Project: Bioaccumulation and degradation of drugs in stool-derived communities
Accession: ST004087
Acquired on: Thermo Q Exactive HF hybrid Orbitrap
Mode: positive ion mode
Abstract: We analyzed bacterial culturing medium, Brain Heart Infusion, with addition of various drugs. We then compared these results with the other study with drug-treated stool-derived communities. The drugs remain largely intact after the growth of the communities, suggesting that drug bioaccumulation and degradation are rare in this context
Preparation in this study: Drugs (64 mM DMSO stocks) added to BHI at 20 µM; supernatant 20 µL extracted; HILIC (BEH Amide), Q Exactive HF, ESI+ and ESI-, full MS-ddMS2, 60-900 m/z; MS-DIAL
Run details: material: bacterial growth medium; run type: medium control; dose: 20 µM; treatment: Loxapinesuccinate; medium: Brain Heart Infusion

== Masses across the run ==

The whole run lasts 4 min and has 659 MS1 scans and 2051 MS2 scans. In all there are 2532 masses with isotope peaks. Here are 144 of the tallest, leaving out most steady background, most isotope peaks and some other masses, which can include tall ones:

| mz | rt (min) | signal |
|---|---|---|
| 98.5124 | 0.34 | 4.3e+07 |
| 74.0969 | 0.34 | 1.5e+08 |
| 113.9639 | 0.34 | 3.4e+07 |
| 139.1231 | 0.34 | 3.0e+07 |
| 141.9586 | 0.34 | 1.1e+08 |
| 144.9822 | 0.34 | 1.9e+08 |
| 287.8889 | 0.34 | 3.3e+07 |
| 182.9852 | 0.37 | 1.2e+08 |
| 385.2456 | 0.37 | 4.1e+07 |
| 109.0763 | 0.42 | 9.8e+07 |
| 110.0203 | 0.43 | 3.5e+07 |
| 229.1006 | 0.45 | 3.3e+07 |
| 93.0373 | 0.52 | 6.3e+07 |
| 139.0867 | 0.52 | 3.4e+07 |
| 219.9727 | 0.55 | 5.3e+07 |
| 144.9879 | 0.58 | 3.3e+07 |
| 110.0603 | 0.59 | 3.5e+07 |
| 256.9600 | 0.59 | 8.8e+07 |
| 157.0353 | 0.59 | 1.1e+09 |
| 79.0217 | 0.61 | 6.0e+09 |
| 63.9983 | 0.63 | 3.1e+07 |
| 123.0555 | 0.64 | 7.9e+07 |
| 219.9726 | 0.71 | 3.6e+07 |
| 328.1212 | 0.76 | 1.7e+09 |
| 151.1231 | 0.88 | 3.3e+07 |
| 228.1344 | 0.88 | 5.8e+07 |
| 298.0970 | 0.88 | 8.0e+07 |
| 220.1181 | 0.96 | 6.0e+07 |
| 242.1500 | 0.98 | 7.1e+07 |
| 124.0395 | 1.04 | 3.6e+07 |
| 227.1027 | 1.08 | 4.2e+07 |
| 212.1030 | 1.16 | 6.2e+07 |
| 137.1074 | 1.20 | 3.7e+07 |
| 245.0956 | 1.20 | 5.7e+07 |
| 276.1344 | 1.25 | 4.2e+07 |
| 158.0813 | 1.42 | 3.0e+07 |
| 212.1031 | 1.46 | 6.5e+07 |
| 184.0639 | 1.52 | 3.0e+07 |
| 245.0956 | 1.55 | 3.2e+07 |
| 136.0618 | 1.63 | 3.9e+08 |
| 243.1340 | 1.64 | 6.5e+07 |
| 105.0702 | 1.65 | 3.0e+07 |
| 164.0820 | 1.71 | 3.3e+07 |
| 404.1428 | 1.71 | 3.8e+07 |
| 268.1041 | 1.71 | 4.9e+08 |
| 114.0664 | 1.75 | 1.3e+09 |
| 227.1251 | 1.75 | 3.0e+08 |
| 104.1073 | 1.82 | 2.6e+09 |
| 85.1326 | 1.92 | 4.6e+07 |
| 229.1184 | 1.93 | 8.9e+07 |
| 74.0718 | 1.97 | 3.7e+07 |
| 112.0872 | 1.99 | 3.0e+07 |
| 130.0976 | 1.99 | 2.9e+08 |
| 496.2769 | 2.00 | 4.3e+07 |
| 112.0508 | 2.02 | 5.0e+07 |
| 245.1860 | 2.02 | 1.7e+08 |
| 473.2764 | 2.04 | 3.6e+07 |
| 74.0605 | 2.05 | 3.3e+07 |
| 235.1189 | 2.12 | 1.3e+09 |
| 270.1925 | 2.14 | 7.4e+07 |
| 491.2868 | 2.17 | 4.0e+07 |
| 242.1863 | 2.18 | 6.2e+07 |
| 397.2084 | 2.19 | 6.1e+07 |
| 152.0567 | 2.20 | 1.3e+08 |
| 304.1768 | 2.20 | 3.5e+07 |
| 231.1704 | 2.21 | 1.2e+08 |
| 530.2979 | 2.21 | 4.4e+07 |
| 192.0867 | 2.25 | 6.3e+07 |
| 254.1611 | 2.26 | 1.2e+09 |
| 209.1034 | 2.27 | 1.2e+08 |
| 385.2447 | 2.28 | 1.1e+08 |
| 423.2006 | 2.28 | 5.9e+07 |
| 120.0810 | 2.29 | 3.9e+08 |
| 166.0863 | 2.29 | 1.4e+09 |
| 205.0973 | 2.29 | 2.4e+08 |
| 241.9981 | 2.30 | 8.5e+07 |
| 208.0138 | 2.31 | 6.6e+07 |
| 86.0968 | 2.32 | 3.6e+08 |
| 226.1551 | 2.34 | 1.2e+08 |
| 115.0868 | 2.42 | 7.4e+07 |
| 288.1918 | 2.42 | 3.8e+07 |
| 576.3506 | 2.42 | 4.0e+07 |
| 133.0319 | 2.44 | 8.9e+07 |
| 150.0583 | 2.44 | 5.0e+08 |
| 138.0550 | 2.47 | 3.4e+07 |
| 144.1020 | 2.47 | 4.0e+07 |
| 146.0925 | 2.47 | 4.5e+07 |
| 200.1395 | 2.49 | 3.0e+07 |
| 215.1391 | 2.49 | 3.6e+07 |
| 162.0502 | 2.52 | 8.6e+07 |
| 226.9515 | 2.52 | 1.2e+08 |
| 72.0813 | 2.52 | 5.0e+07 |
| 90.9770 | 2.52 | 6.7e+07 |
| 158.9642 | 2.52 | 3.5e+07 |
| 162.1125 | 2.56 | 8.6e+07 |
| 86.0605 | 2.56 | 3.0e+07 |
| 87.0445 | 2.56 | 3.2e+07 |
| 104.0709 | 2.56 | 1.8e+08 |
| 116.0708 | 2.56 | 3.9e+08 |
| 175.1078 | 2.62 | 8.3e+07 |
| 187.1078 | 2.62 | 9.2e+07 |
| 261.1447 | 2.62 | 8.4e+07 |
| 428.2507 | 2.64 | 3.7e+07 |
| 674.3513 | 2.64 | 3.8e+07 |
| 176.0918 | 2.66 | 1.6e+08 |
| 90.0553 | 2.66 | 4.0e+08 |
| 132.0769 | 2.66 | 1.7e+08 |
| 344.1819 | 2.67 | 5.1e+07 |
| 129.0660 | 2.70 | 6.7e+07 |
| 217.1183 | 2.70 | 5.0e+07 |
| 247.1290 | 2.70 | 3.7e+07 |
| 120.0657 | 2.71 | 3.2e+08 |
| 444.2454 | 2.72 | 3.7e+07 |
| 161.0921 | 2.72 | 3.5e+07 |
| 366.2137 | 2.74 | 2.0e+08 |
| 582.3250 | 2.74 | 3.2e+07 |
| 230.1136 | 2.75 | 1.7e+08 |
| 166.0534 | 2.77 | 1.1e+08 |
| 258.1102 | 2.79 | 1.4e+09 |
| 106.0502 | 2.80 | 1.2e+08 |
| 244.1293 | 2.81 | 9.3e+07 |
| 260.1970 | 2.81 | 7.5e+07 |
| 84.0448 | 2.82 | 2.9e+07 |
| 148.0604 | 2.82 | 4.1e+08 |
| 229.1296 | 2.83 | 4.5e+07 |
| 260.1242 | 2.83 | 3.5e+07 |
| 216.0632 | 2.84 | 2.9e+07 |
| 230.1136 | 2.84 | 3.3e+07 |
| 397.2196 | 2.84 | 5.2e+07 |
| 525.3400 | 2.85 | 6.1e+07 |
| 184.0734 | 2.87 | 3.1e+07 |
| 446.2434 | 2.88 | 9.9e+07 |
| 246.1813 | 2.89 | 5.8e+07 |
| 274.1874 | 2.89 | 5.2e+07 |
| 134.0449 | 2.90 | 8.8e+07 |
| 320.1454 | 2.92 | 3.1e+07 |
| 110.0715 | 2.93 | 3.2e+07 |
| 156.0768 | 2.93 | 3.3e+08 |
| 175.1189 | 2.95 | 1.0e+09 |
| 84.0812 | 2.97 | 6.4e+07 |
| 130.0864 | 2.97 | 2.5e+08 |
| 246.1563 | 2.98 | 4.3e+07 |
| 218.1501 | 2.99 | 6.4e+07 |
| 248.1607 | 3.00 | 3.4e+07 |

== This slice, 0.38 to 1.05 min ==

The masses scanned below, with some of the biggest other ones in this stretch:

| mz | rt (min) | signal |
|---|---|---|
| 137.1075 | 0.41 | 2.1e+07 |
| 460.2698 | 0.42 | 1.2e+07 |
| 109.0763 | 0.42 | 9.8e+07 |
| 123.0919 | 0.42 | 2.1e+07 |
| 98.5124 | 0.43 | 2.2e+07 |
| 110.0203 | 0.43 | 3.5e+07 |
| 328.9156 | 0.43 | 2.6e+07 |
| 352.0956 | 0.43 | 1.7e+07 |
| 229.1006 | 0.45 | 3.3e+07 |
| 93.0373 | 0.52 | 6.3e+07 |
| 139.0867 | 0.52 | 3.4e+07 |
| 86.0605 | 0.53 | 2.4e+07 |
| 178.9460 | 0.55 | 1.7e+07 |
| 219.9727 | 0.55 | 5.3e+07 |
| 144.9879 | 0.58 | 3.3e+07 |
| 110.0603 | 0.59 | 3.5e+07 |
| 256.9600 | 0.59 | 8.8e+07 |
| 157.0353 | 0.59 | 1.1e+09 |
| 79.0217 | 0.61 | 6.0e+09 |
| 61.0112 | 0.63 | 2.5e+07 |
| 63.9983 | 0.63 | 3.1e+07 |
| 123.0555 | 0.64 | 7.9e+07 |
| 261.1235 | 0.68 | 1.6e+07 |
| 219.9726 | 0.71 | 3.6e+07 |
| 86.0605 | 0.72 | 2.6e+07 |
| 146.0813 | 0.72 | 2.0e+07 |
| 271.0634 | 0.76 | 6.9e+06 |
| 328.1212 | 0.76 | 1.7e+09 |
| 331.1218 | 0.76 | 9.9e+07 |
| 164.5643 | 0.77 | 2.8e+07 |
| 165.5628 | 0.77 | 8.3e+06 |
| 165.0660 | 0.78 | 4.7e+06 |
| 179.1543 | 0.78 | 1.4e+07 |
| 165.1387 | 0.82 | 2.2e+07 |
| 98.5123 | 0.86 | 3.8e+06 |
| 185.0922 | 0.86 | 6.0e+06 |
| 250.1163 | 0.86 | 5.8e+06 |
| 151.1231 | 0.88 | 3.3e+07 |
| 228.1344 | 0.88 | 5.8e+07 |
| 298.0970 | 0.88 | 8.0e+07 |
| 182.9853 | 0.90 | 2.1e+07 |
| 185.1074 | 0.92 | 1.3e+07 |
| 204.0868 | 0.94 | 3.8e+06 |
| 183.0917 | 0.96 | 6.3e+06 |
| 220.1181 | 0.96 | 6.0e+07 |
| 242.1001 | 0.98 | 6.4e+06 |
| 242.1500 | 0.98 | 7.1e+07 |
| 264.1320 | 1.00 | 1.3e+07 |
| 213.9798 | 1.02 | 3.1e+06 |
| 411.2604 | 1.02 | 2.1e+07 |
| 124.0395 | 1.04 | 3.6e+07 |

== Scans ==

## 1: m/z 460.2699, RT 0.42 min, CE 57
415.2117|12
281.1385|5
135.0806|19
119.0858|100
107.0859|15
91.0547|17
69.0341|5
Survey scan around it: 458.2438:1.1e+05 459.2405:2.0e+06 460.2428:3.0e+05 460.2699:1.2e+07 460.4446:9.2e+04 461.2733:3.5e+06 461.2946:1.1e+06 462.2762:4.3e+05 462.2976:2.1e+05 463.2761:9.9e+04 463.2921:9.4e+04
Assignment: Assigned product ions: 135.0806 C9H11O+, 119.0858 C9H11+, 107.0859 C8H11+, 91.0547 C7H7+. Formula only (level 4): ion C26H38NO6+; adduct uncertain.

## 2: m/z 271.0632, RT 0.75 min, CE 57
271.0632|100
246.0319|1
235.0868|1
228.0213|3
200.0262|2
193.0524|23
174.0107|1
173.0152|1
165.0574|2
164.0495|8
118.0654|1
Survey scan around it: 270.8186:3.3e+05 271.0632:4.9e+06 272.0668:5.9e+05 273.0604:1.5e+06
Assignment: Assigned ions: 228.0213 C13H7ClNO+, 200.0262 C12H7ClN+. Precursor ion composition C15H12ClN2O+; no structure assigned.

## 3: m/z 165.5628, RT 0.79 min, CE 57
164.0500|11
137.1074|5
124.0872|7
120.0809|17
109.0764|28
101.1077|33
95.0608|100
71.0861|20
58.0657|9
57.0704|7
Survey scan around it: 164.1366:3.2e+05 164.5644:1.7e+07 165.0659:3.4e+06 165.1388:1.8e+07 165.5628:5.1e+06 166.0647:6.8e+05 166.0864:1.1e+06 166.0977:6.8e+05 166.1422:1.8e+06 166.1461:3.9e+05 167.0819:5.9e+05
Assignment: Reads as multiply charged ion. This ion alone may not settle the call. Estimated probability 0.90. The spectrum may be mixed.

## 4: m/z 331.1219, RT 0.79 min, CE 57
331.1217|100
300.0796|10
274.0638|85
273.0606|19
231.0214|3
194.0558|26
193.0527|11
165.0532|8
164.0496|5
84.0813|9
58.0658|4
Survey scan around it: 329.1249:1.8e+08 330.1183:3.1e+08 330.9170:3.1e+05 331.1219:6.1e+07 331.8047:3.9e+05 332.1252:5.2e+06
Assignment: Losses from the precursor: CH5N to 300.0796. Fragments with one fitting formula: 84.0813 C5H10N+. No formula scored well. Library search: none.

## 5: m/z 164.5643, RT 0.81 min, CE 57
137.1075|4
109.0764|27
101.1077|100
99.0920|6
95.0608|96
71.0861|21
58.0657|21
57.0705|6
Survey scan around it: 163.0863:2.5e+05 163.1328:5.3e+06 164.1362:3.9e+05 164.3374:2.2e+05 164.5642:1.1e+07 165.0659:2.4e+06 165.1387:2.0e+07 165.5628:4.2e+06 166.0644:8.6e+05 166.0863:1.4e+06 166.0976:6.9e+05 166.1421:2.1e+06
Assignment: Reads as multiply charged ion. This ion alone may not settle the call. Estimated probability 0.90.

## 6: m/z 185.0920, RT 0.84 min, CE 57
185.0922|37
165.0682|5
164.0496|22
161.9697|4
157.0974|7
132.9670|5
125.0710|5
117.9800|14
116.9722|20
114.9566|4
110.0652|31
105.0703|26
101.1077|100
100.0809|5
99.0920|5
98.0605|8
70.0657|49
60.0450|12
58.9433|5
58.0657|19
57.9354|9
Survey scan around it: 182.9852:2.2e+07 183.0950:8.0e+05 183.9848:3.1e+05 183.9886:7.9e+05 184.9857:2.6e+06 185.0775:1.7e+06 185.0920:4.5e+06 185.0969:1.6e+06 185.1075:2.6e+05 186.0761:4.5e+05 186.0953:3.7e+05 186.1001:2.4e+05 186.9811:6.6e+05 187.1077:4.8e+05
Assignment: Fragment formulas: 101.1077 C5H13N2+, 70.0657 C4H8N+, 58.0657 C3H8N+. Best ion formula, uncertain: C8H13N2O3+. Estimated probability 0.87. The spectrum may be mixed.

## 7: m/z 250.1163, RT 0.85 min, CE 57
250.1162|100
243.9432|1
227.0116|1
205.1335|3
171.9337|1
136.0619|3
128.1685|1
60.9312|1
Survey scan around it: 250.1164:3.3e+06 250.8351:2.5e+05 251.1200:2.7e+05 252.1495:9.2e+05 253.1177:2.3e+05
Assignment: The ion is C10H17N3NaO3+. This ion alone may not settle the call.

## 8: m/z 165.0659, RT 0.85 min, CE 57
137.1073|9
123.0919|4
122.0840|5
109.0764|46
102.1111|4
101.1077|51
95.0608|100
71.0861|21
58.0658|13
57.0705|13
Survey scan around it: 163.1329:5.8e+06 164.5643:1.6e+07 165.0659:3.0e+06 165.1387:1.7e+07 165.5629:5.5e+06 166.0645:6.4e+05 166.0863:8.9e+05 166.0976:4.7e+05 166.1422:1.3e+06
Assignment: Best ion formula, uncertain: C8H9N2O2+. Estimated probability 0.74. The spectrum may be mixed.

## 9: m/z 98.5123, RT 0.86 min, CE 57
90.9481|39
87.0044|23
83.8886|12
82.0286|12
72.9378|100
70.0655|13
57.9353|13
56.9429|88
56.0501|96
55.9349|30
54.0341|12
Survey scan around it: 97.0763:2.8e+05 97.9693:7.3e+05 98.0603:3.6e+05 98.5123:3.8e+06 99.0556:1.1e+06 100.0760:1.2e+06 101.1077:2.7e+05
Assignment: No formula scored well. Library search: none.

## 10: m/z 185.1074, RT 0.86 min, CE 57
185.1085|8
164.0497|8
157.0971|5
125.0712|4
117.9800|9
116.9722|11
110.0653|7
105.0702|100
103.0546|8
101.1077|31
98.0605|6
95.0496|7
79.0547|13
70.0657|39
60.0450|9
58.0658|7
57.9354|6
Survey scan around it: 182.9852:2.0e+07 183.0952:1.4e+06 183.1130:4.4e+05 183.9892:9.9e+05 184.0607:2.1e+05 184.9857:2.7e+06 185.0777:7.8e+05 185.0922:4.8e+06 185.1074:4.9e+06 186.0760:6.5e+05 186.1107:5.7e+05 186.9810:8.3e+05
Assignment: Assigned product ions: 105.0702 C8H9+, 79.0547 C6H7+, 70.0657 C4H8N+. [M]+ of C12H13N2; a weak lead is 1-[(3-methylphenyl)methyl]pyrazin-1-ium, Cc1cccc(C[n+]2ccncc2)c1 or something close to it. Estimated probability 0.52. The spectrum may be mixed.
Chance of each structure for C12H13N2 [M]+:
- 1-[(3-methylphenyl)methyl]pyrazin-1-ium, Cc1cccc(C[n+]2ccncc2)c1: 0.43
- 1-[(4-methylphenyl)methyl]pyrazin-1-ium, Cc1ccc(C[n+]2ccncc2)cc1: 0.14
- 1-[(2-methylphenyl)methyl]pyrazin-1-ium, Cc1ccccc1C[n+]1ccncc1: 0.07
- 1-(2-phenylethyl)pyrazin-1-ium, c1ccc(CC[n+]2ccncc2)cc1: 0.04
- other: 0.32

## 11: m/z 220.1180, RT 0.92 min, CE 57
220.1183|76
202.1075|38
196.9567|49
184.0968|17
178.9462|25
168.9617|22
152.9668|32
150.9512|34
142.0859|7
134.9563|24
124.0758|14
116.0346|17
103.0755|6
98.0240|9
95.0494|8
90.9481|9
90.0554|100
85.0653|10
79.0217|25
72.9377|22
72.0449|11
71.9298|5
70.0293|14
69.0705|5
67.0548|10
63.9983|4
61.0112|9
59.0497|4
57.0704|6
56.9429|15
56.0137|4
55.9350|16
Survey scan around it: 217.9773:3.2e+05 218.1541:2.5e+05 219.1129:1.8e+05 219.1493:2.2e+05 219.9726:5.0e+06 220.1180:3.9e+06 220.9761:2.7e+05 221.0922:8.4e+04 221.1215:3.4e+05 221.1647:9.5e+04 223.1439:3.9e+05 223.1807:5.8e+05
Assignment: Losses from the precursor: H2O to 202.1075. Assigned product ions: 202.1075 C9H16NO4+, 184.0968 C9H14NO3+, 124.0758 C7H10NO+, 116.0346 C4H6NO3+, 90.0554 C3H8NO2+, 70.0293 C3H4NO+. [M+H]+ of C9H17NO5; best candidate, uncertain: pantothenic acid, CC(C)(CO)C(O)C(=O)NCCC(=O)O. The spectrum may be mixed.

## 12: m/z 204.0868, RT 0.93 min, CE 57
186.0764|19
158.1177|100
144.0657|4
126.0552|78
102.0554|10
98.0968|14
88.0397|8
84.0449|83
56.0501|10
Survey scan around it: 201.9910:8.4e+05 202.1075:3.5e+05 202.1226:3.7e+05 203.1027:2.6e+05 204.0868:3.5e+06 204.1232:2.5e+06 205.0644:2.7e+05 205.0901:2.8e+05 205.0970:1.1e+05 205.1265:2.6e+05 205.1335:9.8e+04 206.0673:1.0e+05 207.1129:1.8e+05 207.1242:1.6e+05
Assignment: Losses from the precursor: H2O to 186.0764. Fragment formulas: 186.0764 C8H12NO4+, 126.0552 C6H8NO2+, 84.0449 C4H6NO+. The ion is C8H14NO5+. Estimated probability 1.00.
Chance of each structure:
- N-acetylglucosamine, CC(=O)NC1C(O)OC(CO)C(O)C1O as [M+H-H2O]+: 0.21
- CC1=NC2C(O1)OC(CO)C(O)C2O as [M+H]+: 0.07
- CC(=O)NC1C2OCC(O2)C(O)C1O as [M+H]+: 0.06
- 2-Acetamidoglucal, CC(=O)NC1=COC(CO)C(O)C1O as [M+H]+: 0.03
- other: 0.63

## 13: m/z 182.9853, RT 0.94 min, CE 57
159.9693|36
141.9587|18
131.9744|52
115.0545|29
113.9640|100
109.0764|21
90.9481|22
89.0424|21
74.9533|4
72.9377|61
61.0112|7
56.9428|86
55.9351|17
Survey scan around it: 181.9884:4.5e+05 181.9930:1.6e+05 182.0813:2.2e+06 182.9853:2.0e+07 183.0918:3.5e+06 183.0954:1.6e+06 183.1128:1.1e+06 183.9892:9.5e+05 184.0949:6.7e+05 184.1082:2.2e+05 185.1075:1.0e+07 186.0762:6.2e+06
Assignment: Reads as inorganic or metal-containing ion. Estimated probability 0.80.

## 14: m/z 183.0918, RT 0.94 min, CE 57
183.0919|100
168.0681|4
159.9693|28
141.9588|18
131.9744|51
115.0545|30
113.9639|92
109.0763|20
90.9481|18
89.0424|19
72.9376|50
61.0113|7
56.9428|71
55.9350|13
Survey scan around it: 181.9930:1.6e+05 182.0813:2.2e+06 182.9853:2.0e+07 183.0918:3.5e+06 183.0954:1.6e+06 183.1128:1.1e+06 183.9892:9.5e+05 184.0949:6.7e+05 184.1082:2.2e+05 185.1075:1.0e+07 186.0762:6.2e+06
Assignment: Best ion formula, uncertain: C12H11N2+. Some main peaks are unassigned, so the spectrum may be mixed. The spectrum may be mixed.

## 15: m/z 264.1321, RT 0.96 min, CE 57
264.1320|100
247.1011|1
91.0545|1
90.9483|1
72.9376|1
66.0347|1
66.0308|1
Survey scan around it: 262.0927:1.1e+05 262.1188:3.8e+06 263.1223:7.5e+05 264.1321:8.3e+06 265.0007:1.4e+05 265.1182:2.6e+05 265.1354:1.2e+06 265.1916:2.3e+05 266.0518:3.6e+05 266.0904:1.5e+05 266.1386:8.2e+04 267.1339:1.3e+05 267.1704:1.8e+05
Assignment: [M+Na]+ of C11H19N3O3; a weak lead is CC(C)CC1NC(=O)C(CCC(N)=O)NC1=O or something close to it. Estimated probability 0.59. Likely class: Carboxylic acids and derivatives. This ion alone may not settle the call.

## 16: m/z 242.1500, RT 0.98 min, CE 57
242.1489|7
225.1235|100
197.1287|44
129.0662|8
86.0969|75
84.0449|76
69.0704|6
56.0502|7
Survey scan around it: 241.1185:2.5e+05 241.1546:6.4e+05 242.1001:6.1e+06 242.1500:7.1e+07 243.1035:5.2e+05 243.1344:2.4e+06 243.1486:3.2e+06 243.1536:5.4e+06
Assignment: Appears at about the same time as scan 15, and together they fit one molecule, C11H19N3O3, as [M+Na]+ there and [M+H]+ here. Losses from the precursor: NH3 to 225.1235, CH3NO to 197.1287. Fragments: 225.1235 C11H17N2O3+, 197.1287 C10H17N2O2+, 86.0969 C5H12N+, 84.0449 C4H6NO+. [M+H]+ of C11H19N3O3; a weak lead is CC(C)CC1NC(=O)C(CCC(N)=O)NC1=O or something close to it. Estimated probability 0.63. Likely class: Carboxylic acids and derivatives.

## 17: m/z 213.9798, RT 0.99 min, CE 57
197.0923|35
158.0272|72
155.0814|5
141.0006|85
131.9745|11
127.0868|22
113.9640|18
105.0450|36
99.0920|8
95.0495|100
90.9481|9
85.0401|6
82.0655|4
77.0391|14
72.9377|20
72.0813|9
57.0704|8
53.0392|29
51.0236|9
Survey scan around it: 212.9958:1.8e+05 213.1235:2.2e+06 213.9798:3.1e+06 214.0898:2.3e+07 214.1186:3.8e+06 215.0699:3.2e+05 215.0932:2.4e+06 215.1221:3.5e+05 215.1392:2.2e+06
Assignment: Fragments with one fitting formula: 51.0236 C4H3+. No formula scored well. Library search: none. The spectrum may be mixed.

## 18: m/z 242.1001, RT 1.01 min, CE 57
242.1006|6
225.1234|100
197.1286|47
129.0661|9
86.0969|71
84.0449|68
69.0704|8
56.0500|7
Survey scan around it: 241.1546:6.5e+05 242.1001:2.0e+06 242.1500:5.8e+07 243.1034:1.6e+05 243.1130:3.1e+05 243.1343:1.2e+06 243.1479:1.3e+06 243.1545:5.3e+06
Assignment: Appears at about the same time as scan 11, and the two masses fit one molecule, C9H17NO5, as [M+H]+ there and [M+Na]+ here. So this ion is probably C9H17NNaO5+.

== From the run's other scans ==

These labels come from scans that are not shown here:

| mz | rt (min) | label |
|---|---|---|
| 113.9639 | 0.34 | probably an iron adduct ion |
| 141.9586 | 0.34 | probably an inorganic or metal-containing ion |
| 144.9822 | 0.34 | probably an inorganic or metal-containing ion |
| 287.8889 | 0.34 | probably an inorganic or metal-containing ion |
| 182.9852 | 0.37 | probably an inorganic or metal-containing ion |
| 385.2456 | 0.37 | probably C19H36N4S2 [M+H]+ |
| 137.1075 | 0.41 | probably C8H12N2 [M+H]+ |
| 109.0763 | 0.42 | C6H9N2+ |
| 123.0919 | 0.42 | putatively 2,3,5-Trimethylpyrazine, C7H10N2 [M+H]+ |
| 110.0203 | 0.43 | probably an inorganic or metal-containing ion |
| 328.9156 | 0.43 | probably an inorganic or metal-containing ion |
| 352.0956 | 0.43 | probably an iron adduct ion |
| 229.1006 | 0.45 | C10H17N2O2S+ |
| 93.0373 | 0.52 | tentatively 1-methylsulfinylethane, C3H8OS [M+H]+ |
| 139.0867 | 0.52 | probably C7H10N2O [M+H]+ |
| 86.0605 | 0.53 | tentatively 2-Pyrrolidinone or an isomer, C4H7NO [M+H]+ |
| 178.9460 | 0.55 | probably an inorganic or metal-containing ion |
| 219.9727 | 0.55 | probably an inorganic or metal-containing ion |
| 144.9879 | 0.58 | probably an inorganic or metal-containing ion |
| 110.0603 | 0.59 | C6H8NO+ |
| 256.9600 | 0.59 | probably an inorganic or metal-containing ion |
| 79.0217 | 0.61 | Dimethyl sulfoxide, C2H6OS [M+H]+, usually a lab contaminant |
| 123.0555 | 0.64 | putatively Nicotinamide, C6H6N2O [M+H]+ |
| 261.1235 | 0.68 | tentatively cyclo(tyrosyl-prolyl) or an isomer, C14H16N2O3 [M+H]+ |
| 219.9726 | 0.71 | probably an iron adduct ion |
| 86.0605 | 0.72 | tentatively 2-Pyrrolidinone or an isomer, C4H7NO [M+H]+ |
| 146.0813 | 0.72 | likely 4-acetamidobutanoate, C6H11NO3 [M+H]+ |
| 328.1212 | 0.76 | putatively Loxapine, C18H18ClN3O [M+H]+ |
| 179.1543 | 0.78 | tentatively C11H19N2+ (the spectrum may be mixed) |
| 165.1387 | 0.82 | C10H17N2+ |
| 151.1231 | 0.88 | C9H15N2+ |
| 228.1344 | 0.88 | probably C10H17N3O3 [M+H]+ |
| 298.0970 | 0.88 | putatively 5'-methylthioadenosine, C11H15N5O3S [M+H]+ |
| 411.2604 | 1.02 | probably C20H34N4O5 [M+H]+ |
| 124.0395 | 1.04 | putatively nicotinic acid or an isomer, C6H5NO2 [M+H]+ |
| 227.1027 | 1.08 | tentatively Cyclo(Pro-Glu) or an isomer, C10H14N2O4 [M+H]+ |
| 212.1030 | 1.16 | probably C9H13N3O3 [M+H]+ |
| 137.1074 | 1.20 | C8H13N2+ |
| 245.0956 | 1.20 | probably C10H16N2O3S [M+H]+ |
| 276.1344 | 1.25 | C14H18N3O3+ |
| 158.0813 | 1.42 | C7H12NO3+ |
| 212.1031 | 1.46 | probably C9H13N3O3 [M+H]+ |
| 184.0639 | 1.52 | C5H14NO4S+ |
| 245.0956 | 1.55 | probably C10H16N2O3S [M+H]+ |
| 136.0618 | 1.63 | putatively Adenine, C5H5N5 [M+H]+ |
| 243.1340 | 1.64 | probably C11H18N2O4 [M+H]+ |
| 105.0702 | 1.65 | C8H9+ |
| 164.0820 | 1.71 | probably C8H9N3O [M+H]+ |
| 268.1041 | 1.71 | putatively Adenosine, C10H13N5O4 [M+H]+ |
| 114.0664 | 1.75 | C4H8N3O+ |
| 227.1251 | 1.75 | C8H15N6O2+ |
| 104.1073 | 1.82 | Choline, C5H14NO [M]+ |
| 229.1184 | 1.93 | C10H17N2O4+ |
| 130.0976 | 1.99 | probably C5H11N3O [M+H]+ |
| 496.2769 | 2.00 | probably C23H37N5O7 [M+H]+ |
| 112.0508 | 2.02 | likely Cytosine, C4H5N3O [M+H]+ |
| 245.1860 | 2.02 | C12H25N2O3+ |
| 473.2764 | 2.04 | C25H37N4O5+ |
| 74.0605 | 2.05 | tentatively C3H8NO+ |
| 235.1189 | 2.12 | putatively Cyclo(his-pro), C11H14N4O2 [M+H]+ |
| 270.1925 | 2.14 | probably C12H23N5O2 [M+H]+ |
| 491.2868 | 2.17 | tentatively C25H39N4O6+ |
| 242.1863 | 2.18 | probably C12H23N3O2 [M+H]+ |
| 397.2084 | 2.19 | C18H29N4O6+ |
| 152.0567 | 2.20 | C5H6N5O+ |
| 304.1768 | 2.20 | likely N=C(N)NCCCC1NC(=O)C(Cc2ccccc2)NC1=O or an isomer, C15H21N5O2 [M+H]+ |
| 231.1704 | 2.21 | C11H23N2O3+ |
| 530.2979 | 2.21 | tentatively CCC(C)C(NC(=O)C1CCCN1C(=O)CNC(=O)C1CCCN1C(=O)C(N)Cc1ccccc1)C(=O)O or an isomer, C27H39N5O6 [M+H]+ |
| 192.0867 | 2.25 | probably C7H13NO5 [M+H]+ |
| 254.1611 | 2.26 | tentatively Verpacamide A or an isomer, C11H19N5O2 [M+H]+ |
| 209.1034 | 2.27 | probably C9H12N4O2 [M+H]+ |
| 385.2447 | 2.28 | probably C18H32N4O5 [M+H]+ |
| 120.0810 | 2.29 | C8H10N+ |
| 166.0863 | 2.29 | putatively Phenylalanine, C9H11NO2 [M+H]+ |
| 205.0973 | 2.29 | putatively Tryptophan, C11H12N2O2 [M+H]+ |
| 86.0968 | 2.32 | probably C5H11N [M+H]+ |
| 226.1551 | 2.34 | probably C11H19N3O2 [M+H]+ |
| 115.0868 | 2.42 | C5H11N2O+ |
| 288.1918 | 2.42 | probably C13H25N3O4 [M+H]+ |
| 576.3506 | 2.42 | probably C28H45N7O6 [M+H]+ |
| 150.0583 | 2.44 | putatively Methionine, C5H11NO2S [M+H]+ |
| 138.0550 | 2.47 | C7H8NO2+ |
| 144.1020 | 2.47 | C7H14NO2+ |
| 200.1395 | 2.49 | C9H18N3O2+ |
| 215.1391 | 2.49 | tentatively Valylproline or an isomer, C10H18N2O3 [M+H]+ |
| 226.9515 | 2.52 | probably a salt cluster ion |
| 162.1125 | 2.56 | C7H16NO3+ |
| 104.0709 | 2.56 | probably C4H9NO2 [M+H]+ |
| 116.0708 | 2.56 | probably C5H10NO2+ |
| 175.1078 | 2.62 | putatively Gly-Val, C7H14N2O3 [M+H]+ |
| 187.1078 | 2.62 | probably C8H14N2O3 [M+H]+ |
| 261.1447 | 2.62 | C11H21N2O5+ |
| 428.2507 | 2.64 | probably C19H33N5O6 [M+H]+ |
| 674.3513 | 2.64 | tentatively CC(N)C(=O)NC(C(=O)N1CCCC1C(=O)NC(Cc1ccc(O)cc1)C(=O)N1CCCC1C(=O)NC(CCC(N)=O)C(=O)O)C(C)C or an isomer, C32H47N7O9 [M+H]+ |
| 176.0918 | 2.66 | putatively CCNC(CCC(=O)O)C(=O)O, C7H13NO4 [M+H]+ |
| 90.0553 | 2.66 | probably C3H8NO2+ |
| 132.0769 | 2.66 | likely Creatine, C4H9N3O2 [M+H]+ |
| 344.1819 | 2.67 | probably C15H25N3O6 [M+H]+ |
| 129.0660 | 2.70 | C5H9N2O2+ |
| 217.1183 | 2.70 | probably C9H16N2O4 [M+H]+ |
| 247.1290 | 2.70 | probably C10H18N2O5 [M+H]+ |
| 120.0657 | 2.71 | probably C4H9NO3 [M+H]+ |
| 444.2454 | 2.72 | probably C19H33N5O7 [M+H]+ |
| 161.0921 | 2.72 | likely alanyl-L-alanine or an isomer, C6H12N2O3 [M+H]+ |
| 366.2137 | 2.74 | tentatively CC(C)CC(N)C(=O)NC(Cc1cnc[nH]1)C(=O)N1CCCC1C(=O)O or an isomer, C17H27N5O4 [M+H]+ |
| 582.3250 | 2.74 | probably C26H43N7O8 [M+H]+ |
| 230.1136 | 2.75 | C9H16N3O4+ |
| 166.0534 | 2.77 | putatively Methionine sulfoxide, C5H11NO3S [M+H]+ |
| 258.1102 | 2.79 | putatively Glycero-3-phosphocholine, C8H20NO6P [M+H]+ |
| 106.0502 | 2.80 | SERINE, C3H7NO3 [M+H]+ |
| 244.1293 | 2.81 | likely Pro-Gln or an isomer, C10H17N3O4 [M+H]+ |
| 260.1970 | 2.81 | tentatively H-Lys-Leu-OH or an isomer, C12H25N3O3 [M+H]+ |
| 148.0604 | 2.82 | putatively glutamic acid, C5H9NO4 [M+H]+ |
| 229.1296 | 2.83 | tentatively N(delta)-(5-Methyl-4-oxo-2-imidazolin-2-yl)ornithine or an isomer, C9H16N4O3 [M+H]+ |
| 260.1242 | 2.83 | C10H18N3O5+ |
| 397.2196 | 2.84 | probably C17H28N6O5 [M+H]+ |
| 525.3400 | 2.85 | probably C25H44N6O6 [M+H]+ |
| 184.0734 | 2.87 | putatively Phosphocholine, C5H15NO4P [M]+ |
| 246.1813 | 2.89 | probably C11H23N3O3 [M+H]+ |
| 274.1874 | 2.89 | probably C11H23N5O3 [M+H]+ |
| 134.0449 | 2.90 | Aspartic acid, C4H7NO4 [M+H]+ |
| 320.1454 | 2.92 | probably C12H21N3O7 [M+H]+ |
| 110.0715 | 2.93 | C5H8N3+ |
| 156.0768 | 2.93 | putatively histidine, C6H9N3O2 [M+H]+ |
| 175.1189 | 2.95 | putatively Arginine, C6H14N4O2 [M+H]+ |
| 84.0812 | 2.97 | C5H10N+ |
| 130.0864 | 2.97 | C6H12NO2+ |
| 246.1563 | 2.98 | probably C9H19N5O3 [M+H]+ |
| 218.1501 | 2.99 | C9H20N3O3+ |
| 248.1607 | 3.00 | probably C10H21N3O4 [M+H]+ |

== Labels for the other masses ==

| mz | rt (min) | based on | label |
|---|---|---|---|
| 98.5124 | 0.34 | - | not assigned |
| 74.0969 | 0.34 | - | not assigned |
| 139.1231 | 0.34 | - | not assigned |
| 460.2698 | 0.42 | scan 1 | C26H38NO6+ |
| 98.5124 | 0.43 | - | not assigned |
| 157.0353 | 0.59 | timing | probably [2M+H]+ of the molecule that gives 79.0217 (Dimethyl sulfoxide), usually a lab contaminant |
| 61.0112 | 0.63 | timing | probably [M+H-H2O]+ of the molecule that gives 79.0217 (Dimethyl sulfoxide), usually a lab contaminant |
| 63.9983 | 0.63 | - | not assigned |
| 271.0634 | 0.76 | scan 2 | C15H12ClN2O+ |
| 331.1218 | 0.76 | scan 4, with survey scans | probably an isotope peak of 328.1212 |
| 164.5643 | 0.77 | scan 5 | probably a multiply charged ion |
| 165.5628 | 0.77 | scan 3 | probably a multiply charged ion |
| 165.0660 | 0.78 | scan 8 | tentatively C8H9N2O2+ (the spectrum may be mixed) |
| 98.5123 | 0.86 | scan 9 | not assigned |
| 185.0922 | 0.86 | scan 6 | tentatively C8H13N2O3+ (the spectrum may be mixed) |
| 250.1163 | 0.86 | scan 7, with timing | probably [M+Na]+ of the molecule that gives 228.1344 (C10H17N3O3) |
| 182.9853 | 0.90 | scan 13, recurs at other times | probably an inorganic or metal-containing ion (perhaps background, or a peak's tail) |
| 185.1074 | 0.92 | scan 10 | tentatively 1-[(3-methylphenyl)methyl]pyrazin-1-ium or an isomer, C12H13N2 [M]+ (the spectrum may be mixed) |
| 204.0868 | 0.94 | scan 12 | C8H14NO5+ |
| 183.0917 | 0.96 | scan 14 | tentatively C12H11N2+ (the spectrum may be mixed) |
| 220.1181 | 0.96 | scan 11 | tentatively pantothenic acid, C9H17NO5 [M+H]+ (the spectrum may be mixed) |
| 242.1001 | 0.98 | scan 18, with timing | probably [M+Na]+ of the molecule that gives 220.1181 (tentatively pantothenic acid) |
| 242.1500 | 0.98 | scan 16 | tentatively CC(C)CC1NC(=O)C(CCC(N)=O)NC1=O or an isomer, C11H19N3O3 [M+H]+ |
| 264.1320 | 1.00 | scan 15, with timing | probably [M+Na]+ of the molecule that gives 242.1500 (tentatively CC(C)CC1NC(=O)C(CCC(N)=O)NC1=O or an isomer) |
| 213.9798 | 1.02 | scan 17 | not assigned |
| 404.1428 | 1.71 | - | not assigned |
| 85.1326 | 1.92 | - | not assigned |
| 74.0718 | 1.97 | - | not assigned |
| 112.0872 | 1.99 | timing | probably [M+H-H2O]+ of the molecule that gives 130.0976 (C5H11N3O) |
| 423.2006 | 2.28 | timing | probably [M+K]+ of the molecule that gives 385.2447 (C18H32N4O5) |
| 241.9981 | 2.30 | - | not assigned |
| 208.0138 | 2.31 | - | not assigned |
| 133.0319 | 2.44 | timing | probably [M+H-NH3]+ of the molecule that gives 150.0583 (putatively Methionine) |
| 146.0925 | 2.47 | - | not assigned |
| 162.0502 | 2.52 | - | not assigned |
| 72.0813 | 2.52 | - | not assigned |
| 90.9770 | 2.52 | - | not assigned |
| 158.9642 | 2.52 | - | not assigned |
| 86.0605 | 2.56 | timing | probably [M+H-H2O]+ of the molecule that gives 104.0709 (C4H9NO2) |
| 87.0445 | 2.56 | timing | probably [M+H-NH3]+ of the molecule that gives 104.0709 (C4H9NO2) |
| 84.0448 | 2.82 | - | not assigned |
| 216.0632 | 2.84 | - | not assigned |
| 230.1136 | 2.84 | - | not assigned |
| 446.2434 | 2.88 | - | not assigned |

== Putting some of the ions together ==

- At 0.61 min, 3 masses probably come from one molecule, Dimethyl sulfoxide (C2H6OS), usually a lab contaminant: 79.0217 [M+H]+, 61.0112 [M+H-H2O]+ and 157.0353 [2M+H]+.
- At 0.88 min, 2 masses probably come from one molecule, C10H17N3O3: 228.1344 [M+H]+ and 250.1163 [M+Na]+.
- At 0.96 min, 2 masses probably come from one molecule, tentatively pantothenic acid (C9H17NO5): 220.1181 [M+H]+ and 242.1001 [M+Na]+.
- At 0.98 min, 2 masses probably come from one molecule, tentatively CC(C)CC1NC(=O)C(CCC(N)=O)NC1=O or an isomer (C11H19N3O3): 242.1500 [M+H]+ and 264.1320 [M+Na]+.
- At 1.99 min, 2 masses probably come from one molecule, C5H11N3O: 130.0976 [M+H]+ and 112.0872 [M+H-H2O]+.
- At 2.28 min, 2 masses probably come from one molecule, C18H32N4O5: 385.2447 [M+H]+ and 423.2006 [M+K]+.
- At 2.44 min, 2 masses probably come from one molecule, putatively Methionine (C5H11NO2S): 150.0583 [M+H]+ and 133.0319 [M+H-NH3]+.
- At 2.56 min, 3 masses probably come from one molecule, C4H9NO2: 104.0709 [M+H]+, 86.0605 [M+H-H2O]+ and 87.0445 [M+H-NH3]+.